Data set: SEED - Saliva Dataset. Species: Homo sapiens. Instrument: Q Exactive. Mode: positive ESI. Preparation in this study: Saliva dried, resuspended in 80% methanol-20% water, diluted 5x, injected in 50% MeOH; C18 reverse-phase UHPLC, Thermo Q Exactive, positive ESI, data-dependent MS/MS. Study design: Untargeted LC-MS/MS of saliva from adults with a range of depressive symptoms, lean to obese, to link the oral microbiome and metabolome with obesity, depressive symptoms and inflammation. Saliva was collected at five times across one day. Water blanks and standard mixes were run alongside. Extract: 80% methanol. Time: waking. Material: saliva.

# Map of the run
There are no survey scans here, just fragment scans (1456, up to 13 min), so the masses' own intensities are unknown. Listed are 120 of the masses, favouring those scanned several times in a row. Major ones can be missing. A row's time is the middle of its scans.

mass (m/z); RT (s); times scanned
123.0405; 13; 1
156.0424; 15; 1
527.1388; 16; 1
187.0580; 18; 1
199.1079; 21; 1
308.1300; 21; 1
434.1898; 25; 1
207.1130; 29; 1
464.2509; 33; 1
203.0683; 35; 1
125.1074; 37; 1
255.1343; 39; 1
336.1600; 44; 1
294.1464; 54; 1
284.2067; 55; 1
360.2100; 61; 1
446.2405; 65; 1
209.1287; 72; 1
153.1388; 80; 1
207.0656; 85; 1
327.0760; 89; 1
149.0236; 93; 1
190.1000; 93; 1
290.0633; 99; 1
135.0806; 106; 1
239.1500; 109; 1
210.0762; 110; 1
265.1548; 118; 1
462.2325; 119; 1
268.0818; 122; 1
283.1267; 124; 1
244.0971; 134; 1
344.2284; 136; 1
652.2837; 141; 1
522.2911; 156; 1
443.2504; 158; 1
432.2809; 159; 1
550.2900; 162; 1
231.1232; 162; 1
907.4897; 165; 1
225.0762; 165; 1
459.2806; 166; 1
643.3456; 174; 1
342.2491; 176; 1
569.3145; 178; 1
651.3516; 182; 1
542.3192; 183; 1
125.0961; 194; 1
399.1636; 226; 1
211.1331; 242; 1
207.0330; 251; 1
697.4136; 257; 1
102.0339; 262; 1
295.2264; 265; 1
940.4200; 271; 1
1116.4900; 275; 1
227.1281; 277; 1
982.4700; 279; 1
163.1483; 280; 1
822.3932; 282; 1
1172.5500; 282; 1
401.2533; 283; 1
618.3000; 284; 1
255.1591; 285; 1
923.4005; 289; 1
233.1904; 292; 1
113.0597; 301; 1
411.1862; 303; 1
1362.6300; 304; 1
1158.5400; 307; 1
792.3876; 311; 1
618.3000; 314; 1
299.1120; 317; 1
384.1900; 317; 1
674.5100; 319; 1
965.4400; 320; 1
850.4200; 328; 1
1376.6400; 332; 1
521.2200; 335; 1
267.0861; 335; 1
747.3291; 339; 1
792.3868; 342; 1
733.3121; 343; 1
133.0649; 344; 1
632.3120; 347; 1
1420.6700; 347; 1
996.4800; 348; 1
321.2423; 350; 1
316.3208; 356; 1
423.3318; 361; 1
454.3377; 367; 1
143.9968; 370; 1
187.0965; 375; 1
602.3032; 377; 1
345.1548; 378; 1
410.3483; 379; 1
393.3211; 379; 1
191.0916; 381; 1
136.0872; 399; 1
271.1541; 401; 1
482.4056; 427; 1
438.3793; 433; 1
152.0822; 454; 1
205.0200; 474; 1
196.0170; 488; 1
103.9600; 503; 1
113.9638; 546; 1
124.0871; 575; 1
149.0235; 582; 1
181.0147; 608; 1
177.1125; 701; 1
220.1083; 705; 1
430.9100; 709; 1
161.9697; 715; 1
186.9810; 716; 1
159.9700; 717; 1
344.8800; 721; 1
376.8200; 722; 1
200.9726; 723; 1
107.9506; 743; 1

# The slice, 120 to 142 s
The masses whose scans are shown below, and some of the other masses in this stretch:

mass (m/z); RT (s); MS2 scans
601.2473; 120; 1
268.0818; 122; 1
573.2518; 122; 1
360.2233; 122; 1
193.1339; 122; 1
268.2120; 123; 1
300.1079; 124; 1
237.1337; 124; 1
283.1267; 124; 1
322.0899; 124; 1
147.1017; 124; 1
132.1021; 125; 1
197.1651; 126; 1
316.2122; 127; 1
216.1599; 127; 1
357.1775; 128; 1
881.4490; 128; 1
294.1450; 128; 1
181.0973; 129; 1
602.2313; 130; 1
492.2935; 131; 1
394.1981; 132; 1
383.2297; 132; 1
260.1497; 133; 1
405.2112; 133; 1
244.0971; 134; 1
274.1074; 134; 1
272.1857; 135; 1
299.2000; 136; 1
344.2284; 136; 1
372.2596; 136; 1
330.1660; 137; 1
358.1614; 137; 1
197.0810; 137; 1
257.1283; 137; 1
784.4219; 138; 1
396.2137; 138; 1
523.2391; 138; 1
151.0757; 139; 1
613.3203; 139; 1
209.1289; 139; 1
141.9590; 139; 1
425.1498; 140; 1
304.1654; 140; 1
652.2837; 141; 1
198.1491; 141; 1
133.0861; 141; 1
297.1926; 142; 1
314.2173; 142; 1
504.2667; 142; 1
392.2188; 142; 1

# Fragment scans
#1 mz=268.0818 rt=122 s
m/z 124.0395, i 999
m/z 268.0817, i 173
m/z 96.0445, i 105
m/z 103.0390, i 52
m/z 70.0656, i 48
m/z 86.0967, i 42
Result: Ion formula C12H14NO6+; adduct and structure open. (p = 0.97).
Annotated peaks: 268.0817 precursor; 124.0395 C6H6NO2+ loss of C6H8O4; 103.0390 C4H7O3+ loss of C8H7NO3; 96.0445 C5H6NO+ loss of C7H8O5; 70.0656 C4H8N+ loss of C8H6O6

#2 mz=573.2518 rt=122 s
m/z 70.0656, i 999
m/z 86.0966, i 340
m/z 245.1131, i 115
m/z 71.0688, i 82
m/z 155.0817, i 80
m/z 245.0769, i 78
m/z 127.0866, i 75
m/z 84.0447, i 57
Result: Low-mass fragments fit 155.0817 C7H11N2O2+, 127.0866 C6H11N2O+, 86.0966 C5H12N+, 84.0447 C4H6NO+, 70.0656 C4H8N+. Formula candidates: C23H37N6O11+ 0.10. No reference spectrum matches.

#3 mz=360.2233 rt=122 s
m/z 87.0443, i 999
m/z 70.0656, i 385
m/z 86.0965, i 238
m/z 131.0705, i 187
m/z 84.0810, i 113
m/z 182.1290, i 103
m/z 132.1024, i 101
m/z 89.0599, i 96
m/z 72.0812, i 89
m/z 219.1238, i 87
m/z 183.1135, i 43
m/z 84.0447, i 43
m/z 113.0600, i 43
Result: Low-mass fragments fit 132.1024 C6H14NO2+, 131.0705 C6H11O3+, 89.0599 C4H9O2+, 87.0443 C4H7O2+, 86.0965 C5H12N+, 84.0810 C5H10N+, 72.0812 C4H10N+, 70.0656 C4H8N+. Formula: undetermined. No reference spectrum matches.

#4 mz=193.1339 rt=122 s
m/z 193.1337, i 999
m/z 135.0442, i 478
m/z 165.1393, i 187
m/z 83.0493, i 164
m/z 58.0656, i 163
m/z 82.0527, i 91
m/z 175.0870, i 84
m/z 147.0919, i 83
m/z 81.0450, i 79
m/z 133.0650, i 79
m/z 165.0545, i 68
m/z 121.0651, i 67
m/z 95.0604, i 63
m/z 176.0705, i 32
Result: Tentative composition C11H17N2O+. (p = 0.68).
Annotated peaks: 193.1337 precursor; 165.1393 C10H17N2+ loss of CO; 147.0919 C9H11N2+ loss of C2H6O; 133.0650 C9H9O+ loss of C2H8N2; 121.0651 C8H9O+ loss of C3H8N2; 95.0604 C5H7N2+ loss of C6H10O; 83.0493 C5H7O+ loss of C6H10N2; 81.0450 C4H5N2+ loss of C7H12O; 58.0656 C3H8N+ loss of C8H9NO

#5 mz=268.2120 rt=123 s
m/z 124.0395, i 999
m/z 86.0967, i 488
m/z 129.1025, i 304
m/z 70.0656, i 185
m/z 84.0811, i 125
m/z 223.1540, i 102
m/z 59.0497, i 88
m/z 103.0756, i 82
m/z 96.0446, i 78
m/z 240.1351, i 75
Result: Tentative composition C12H30NO5+. This spectrum alone may not be enough to confirm it.

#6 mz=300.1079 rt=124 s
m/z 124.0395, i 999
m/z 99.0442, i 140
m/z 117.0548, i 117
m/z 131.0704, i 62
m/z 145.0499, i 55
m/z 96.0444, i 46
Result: Ion formula C13H18NO7+; adduct and structure open. (p = 1.00).
Annotated peaks: 145.0499 C6H9O4+ loss of C7H9NO3; 131.0704 C6H11O3+ loss of C7H7NO4; 124.0395 C6H6NO2+ loss of C7H12O5; 117.0548 C5H9O3+ loss of C8H9NO4; 99.0442 C5H7O2+; 96.0444 C5H6NO+

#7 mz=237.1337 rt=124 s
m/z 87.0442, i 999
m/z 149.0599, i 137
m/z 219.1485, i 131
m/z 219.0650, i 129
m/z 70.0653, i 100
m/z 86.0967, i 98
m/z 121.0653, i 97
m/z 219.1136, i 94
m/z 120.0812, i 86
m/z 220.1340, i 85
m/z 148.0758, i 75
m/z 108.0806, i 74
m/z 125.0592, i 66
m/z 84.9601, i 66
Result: Low-mass fragments fit 120.0812 C8H10N+, 108.0806 C7H10N+, 87.0442 C4H7O2+, 86.0967 C5H12N+, 70.0653 C4H8N+. Formula: undetermined. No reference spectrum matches.

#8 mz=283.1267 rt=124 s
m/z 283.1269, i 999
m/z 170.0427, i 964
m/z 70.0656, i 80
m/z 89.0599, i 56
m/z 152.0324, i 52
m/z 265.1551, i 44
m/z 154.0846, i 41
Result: Likely formula C11H20N2O5 ([M+Na]+, ion C11H20N2NaO5+). (p = 0.99).
Annotated peaks: 283.1269 precursor; 170.0427 C5H9NNaO4+ loss of C6H11NO; 154.0846 C6H13NNaO2+ loss of C5H7NO3; 152.0324 C5H7NNaO3+ loss of C6H13NO2; 89.0599 C4H9O2+ loss of C7H11N2NaO3; 70.0656 C4H8N+
Possible structures for C11H20N2O5 [M+Na]+ (probability): Isoleucylglutamate, CCC(C)C(N)C(=O)NC(CCC(=O)O)C(=O)O, p=0.07; Leu-Glu, CC(C)CC(N)C(=O)NC(CCC(=O)O)C(=O)O, p=0.04; something else, p=0.89

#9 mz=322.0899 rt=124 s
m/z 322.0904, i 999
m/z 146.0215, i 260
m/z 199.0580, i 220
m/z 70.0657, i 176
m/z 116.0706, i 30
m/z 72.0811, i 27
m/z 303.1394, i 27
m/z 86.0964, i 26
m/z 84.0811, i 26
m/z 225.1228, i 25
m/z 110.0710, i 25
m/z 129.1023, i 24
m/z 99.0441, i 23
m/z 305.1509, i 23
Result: Likely formula C13H17NO7 ([M+Na]+, ion C13H17NNaO7+). (p = 0.96).
Annotated peaks: 322.0904 precursor; 199.0580 C7H12NaO5+ loss of C6H5NO2; 146.0215 C6H5NNaO2+ loss of C7H12O5; 116.0706 C5H10NO2+; 99.0441 C5H7O2+; 86.0964 C5H12N+; 84.0811 C5H10N+; 72.0811 C4H10N+; 70.0657 C4H8N+
Possible structures for C13H17NO7 [M+Na]+ (probability): COC1C(O)C(O)C(O)C(O)C1OC(=O)c1cccnc1, p=0.21; COC1OC(COC(=O)c2ccccn2)C(O)C(O)C1O, p=0.13; COC1OC(COC(=O)c2cccnc2)C(O)C(O)C1O (in silico), p=0.13; something else, p=0.53

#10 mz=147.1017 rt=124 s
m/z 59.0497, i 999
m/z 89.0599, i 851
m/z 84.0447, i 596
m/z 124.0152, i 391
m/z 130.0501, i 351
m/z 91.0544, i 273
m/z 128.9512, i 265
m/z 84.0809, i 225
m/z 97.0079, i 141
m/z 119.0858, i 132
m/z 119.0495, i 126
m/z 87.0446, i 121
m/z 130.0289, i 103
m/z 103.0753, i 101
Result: Low-mass fragments fit 103.0753 C5H11O2+, 89.0599 C4H9O2+, 87.0446 C4H7O2+, 84.0809 C5H10N+, 59.0497 C3H7O+. Formula: undetermined. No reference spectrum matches.

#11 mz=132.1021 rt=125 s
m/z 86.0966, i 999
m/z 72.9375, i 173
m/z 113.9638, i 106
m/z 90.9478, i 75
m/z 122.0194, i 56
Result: Likely formula C6H13NO2 ([M+H]+, ion C6H14NO2+). (p = 0.98). Class: Carboxylic acids and derivatives.
Annotated peaks: 86.0966 C5H12N+ loss of CH2O2
Possible structures for C6H13NO2 [M+H]+ (probability): Leucine, CC(C)CC(N)C(=O)O, p=0.14; Isoleucine, CCC(C)C(N)C(=O)O, p=0.12; Norleucine, CCCCC(N)C(=O)O, p=0.05; something else, p=0.69

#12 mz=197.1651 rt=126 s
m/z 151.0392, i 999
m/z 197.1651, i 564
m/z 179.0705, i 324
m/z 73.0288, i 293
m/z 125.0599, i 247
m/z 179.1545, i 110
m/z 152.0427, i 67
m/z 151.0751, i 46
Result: Likely formula C11H20N2O ([M+H]+, ion C11H21N2O+). Much of the strong signal is not assigned to this ion.

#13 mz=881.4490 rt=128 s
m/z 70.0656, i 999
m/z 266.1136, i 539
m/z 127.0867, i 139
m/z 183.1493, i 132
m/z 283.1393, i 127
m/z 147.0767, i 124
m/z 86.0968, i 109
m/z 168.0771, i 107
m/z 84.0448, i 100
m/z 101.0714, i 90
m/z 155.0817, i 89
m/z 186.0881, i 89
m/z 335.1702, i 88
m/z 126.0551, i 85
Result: Low-mass fragments fit 168.0771 C7H10N3O2+, 155.0817 C7H11N2O2+, 147.0767 C5H11N2O3+, 127.0867 C6H11N2O+, 126.0551 C6H8NO2+, 101.0714 C4H9N2O+, 86.0968 C5H12N+, 84.0448 C4H6NO+, 70.0656 C4H8N+. Formula: undetermined. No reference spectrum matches.

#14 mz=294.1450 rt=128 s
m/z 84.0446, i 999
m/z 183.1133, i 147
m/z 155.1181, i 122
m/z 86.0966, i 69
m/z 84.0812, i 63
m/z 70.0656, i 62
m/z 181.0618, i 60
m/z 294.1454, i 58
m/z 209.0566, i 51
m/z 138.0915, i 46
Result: Ion formula C14H20N3O4+; adduct and structure open. (p = 0.99).
Annotated peaks: 294.1454 precursor; 209.0566 C9H9N2O4+ loss of C5H11N; 183.1133 C9H15N2O2+ loss of C5H5NO2; 181.0618 C8H9N2O3+ loss of C6H11NO; 155.1181 C8H15N2O+ loss of C6H5NO3; 138.0915 C8H12NO+ loss of C6H8N2O3; 86.0966 C5H12N+; 84.0812 C5H10N+; 84.0446 C4H6NO+; 70.0656 C4H8N+

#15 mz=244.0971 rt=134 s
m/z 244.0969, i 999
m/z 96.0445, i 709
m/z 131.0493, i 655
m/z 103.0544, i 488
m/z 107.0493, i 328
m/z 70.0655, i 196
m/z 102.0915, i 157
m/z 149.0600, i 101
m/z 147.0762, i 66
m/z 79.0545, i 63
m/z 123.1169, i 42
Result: Ion formula C14H14NO3+; adduct and structure open. (p = 0.94).
Annotated peaks: 244.0969 precursor; 149.0600 C9H9O2+ loss of C5H5NO; 131.0493 C9H7O+ loss of C5H7NO2; 107.0493 C7H7O+ loss of C7H7NO2; 103.0544 C8H7+ loss of C6H7NO3; 96.0445 C5H6NO+ loss of C9H8O2; 79.0545 C6H7+ loss of C8H7NO3; 70.0655 C4H8N+ loss of C10H6O3

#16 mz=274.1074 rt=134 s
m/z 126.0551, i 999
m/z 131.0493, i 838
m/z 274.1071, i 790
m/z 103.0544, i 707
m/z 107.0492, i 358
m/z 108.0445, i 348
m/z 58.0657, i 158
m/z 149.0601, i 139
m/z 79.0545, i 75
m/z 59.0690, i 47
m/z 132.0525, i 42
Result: Ion formula C15H16NO4+; adduct and structure open. (p = 1.00).
Annotated peaks: 274.1071 precursor; 149.0601 C9H9O2+ loss of C6H7NO2; 131.0493 C9H7O+ loss of C6H9NO3; 126.0551 C6H8NO2+ loss of C9H8O2; 108.0445 C6H6NO+ loss of C9H10O3; 107.0492 C7H7O+ loss of C8H9NO3; 103.0544 C8H7+ loss of C7H9NO4; 79.0545 C6H7+ loss of C9H9NO4; 58.0657 C3H8N+
Possible structures for C15H15NO4 [M+H]+ (probability): Cc1cc(O)cc(=O)n1C(Cc1ccccc1)C(=O)O, p=0.15; Cc1c(O)c(=O)ccn1C(Cc1ccccc1)C(=O)O, p=0.15; something else, p=0.70

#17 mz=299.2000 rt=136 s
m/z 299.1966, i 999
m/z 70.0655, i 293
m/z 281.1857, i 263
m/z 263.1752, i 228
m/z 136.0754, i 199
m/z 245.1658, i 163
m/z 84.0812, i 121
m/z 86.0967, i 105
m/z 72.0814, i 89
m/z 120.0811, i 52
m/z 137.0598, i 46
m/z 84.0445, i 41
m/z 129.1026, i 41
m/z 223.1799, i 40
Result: Low-mass fragments fit 120.0811 C8H10N+, 86.0967 C5H12N+, 84.0812 C5H10N+, 84.0445 C4H6NO+, 72.0814 C4H10N+, 70.0655 C4H8N+. Formula: undetermined. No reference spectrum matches.

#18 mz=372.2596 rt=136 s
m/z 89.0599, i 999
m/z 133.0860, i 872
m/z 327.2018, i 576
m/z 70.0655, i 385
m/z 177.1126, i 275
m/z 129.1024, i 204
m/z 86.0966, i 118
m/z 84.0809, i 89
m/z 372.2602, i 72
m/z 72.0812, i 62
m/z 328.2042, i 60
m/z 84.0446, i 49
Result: Tentative composition C16H38NO8+. (p = 0.87).
Annotated peaks: 372.2602 precursor; 327.2018 C14H31O8+ loss of C2H7N; 177.1126 C8H17O4+; 133.0860 C6H13O3+; 89.0599 C4H9O2+

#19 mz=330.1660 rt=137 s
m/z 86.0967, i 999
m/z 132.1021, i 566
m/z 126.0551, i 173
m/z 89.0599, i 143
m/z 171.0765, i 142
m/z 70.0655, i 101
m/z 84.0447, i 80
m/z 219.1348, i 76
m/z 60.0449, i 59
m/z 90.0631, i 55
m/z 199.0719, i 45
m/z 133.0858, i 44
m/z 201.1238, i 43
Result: Likely formula C14H23N3O6 ([M+H]+, ion C14H24N3O6+). (p = 0.76). Class: Carboxylic acids and derivatives.
Annotated peaks: 219.1348 C9H19N2O4+ loss of C5H5NO2; 201.1238 C9H17N2O3+ loss of C5H7NO3; 199.0719 C8H11N2O4+ loss of C6H13NO2; 171.0765 C7H11N2O3+ loss of C7H13NO3; 133.0858 C6H13O3+ loss of C8H11N3O3; 132.1021 C6H14NO2+ loss of C8H10N2O4; 126.0551 C6H8NO2+; 89.0599 C4H9O2+; 86.0967 C5H12N+; 84.0447 C4H6NO+; 70.0655 C4H8N+; 60.0449 C2H6NO+
Possible structures for C14H23N3O6 [M+H]+ (probability): CC(C)CC(NC(=O)C(CO)NC(=O)C1CCC(=O)N1)C(=O)O (in silico), p=0.07; CCC(C)C(NC(=O)C(CO)NC(=O)C1CCC(=O)N1)C(=O)O (in silico), p=0.07; something else, p=0.86

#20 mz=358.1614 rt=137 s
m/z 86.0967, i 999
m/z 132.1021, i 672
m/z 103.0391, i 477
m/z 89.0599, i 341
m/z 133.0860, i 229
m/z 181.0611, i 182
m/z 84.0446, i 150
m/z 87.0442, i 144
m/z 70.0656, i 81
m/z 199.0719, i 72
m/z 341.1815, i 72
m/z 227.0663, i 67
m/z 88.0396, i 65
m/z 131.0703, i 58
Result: Tentative composition C15H24N3O7+. (p = 0.67).
Annotated peaks: 227.0663 C9H11N2O5+ loss of C6H13NO2; 199.0719 C8H11N2O4+ loss of C7H13NO3; 181.0611 C8H9N2O3+ loss of C7H15NO4; 133.0860 C6H13O3+; 132.1021 C6H14NO2+; 131.0703 C6H11O3+; 103.0391 C4H7O3+; 89.0599 C4H9O2+; 88.0396 C3H6NO2+; 87.0442 C4H7O2+; 86.0967 C5H12N+; 84.0446 C4H6NO+; 70.0656 C4H8N+
Possible structures for C15H23N3O7 [M+H]+ (probability): CCC(C)C(NC(=O)C(CC(=O)O)NC(=O)C1CCC(=O)N1)C(=O)O (in silico), p=0.05; CC(C)CC(NC(=O)C(CC(=O)O)NC(=O)C1CCC(=O)N1)C(=O)O (in silico), p=0.05; something else, p=0.90

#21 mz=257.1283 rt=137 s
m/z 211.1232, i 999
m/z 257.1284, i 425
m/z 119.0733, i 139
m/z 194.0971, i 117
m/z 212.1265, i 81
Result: Ion formula C15H17N2O2+; adduct and structure open. (p = 0.99).
Annotated peaks: 257.1284 precursor; 211.1232 C14H15N2+ loss of CH2O2; 194.0971 C14H12N+ loss of CH5NO2; 119.0733 C8H9N+•

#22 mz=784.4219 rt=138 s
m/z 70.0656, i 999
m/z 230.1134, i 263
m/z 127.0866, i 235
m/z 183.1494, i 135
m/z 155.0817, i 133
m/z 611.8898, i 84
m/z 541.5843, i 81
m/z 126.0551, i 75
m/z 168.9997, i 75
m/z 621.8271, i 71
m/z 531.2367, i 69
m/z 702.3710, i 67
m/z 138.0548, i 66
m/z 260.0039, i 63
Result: Low-mass fragments fit 155.0817 C7H11N2O2+, 138.0548 C7H8NO2+, 127.0866 C6H11N2O+, 126.0551 C6H8NO2+, 70.0656 C4H8N+. Formula: undetermined. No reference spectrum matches.

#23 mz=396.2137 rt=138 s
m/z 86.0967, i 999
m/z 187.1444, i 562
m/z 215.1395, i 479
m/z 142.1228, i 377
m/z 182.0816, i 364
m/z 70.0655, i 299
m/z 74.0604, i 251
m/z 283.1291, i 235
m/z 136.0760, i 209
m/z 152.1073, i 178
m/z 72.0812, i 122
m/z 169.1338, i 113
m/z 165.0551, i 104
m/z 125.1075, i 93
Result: Likely formula C19H29N3O6 ([M+H]+, ion C19H30N3O6+). (p = 0.95).
Annotated peaks: 283.1291 C13H19N2O5+ loss of C6H11NO; 215.1395 C10H19N2O3+ loss of C9H11NO3; 187.1444 C9H19N2O2+; 182.0816 C9H12NO3+; 169.1338 C9H17N2O+; 165.0551 C9H9O3+; 152.1073 C9H14NO+; 142.1228 C8H16NO+; 136.0760 C8H10NO+; 125.1075 C7H13N2+; 86.0967 C5H12N+; 74.0604 C3H8NO+; 72.0812 C4H10N+; 70.0655 C4H8N+
Possible structures for C19H29N3O6 [M+H]+ (probability): Thr-Leu-Tyr, CC(C)CC(NC(=O)C(N)C(C)O)C(=O)NC(Cc1ccc(O)cc1)C(=O)O, p=0.27; Thr-Ile-Tyr, CCC(C)C(NC(=O)C(N)C(C)O)C(=O)NC(Cc1ccc(O)cc1)C(=O)O, p=0.11; something else, p=0.62

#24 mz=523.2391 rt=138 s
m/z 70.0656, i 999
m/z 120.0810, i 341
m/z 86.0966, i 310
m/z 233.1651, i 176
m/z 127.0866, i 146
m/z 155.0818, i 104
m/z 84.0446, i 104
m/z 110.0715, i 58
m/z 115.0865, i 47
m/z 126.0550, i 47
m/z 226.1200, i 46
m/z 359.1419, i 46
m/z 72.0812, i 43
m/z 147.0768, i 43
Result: Low-mass fragments fit 155.0818 C7H11N2O2+, 127.0866 C6H11N2O+, 120.0810 C8H10N+, 110.0715 C5H8N3+, 86.0966 C5H12N+, 84.0446 C4H6NO+, 70.0656 C4H8N+. Formula: undetermined. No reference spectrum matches.

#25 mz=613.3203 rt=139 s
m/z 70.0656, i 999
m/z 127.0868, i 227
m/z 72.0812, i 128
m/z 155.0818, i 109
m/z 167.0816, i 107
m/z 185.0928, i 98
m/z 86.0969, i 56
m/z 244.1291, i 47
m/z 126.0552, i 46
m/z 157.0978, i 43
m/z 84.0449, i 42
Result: Tentative composition C27H45N6O10+. (p = 0.69).
Annotated peaks: 244.1291 C10H18N3O4+; 185.0928 C8H13N2O3+; 167.0816 C8H11N2O2+; 157.0978 C7H13N2O2+; 155.0818 C7H11N2O2+; 127.0868 C6H11N2O+; 126.0552 C6H8NO2+; 86.0969 C5H12N+; 84.0449 C4H6NO+; 72.0812 C4H10N+; 70.0656 C4H8N+

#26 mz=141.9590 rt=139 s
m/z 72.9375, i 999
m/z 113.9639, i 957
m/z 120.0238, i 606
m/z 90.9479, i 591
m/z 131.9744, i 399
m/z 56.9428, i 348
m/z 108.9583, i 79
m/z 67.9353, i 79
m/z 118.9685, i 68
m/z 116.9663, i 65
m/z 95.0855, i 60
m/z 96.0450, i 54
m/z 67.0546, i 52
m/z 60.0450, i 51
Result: Likely inorganic or metal-containing ion. (p = 0.80)

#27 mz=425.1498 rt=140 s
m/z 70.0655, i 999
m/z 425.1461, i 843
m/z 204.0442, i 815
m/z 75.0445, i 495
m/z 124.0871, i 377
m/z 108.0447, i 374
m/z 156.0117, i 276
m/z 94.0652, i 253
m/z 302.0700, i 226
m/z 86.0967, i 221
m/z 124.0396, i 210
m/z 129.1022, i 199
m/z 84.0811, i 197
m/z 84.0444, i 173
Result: Formula candidates: C17H23FN6O4P+ 0.68; C18H25N4O6S+ 0.30. Top candidate: [M+H]+ of C17H22FN6O4P. Assuming C17H23FN6O4P+: fragments: 129.1022 C6H13N2O+, 124.0871 C6H10N3+, 94.0652 C6H8N+, 86.0967 C5H12N+, 84.0811 C5H10N+, 84.0444 C4H6NO+, 70.0655 C4H8N+. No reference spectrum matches.

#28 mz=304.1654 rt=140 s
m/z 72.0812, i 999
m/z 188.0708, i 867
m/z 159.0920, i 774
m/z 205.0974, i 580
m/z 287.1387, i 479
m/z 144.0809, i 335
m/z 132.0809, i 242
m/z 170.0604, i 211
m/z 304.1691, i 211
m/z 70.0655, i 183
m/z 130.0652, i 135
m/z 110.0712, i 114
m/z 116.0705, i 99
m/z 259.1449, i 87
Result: [M+H]+ of C16H21N3O3. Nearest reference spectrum Val-trp, CC(C)C(N)C(=O)NC(Cc1c[nH]c2ccccc12)C(=O)O; the fit is partial, so an isomer is as likely.
Annotated peaks: 304.1691 precursor; 287.1387 C16H19N2O3+ loss of NH3; 205.0974 C11H13N2O2+ loss of C5H9NO; 188.0708 C11H10NO2+ loss of C5H12N2O; 170.0604 C11H8NO+ loss of C5H14N2O2; 159.0920 C10H11N2+ loss of C6H11NO3; 144.0809 C10H10N+ loss of C6H12N2O3; 132.0809 C9H10N+ loss of C7H12N2O3; 130.0652 C9H8N+ loss of C7H14N2O3; 116.0705 C5H10NO2+ loss of C11H12N2O; 110.0712 C5H8N3+ loss of C11H14O3; 72.0812 C4H10N+; 70.0655 C4H8N+

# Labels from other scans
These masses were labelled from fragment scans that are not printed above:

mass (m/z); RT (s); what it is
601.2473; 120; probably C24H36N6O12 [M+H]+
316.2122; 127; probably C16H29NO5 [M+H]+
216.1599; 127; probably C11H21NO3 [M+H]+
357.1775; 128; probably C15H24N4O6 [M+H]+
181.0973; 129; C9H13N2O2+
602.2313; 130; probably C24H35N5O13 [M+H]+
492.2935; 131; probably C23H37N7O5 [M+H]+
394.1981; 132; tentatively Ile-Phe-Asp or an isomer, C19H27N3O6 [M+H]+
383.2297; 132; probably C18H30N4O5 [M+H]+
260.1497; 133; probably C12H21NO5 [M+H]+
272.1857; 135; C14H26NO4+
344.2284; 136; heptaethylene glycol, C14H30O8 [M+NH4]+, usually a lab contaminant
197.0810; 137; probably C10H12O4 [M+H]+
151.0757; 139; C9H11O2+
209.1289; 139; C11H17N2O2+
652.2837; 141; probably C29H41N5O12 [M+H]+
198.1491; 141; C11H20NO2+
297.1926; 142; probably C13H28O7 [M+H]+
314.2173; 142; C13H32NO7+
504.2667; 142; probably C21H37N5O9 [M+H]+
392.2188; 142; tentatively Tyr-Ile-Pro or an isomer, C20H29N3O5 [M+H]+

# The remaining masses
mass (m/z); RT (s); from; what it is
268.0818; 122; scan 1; C12H14NO6+
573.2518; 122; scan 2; no label
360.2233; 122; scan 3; no label
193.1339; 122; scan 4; tentatively C11H17N2O+
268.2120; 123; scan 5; tentatively C12H30NO5+
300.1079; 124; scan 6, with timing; probably [M+H]+ of the molecule that gives 322.0899 (C13H17NO7)
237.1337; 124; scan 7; no label
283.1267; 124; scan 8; probably C11H20N2O5 [M+Na]+
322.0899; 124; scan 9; probably C13H17NO7 [M+Na]+
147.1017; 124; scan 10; no label
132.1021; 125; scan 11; probably C6H13NO2 [M+H]+
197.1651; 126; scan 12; probably C11H20N2O [M+H]+ (the spectrum may be mixed)
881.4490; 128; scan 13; no label
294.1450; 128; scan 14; C14H20N3O4+
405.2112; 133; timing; probably [M+Na]+ of the molecule that gives 383.2297 (C18H30N4O5)
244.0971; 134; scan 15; C14H14NO3+
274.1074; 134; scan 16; C15H16NO4+
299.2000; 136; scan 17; no label
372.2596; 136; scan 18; tentatively C16H38NO8+
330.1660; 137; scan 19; probably C14H23N3O6 [M+H]+
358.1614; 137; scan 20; tentatively C15H24N3O7+
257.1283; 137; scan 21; C15H17N2O2+
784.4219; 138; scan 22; no label
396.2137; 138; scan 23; probably C19H29N3O6 [M+H]+
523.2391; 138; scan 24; no label
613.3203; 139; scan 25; tentatively C27H45N6O10+
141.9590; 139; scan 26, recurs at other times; probably an inorganic or metal-containing ion (perhaps background, or a peak's tail)
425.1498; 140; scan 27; no label
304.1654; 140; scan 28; tentatively Val-trp or an isomer, C16H21N3O3 [M+H]+
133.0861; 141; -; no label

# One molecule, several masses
- At 124 s, 2 masses probably come from one molecule, C13H17NO7: 322.0899 [M+Na]+ and 300.1079 [M+H]+.
- At 132 s, 2 masses probably come from one molecule, C18H30N4O5: 383.2297 [M+H]+ and 405.2112 [M+Na]+.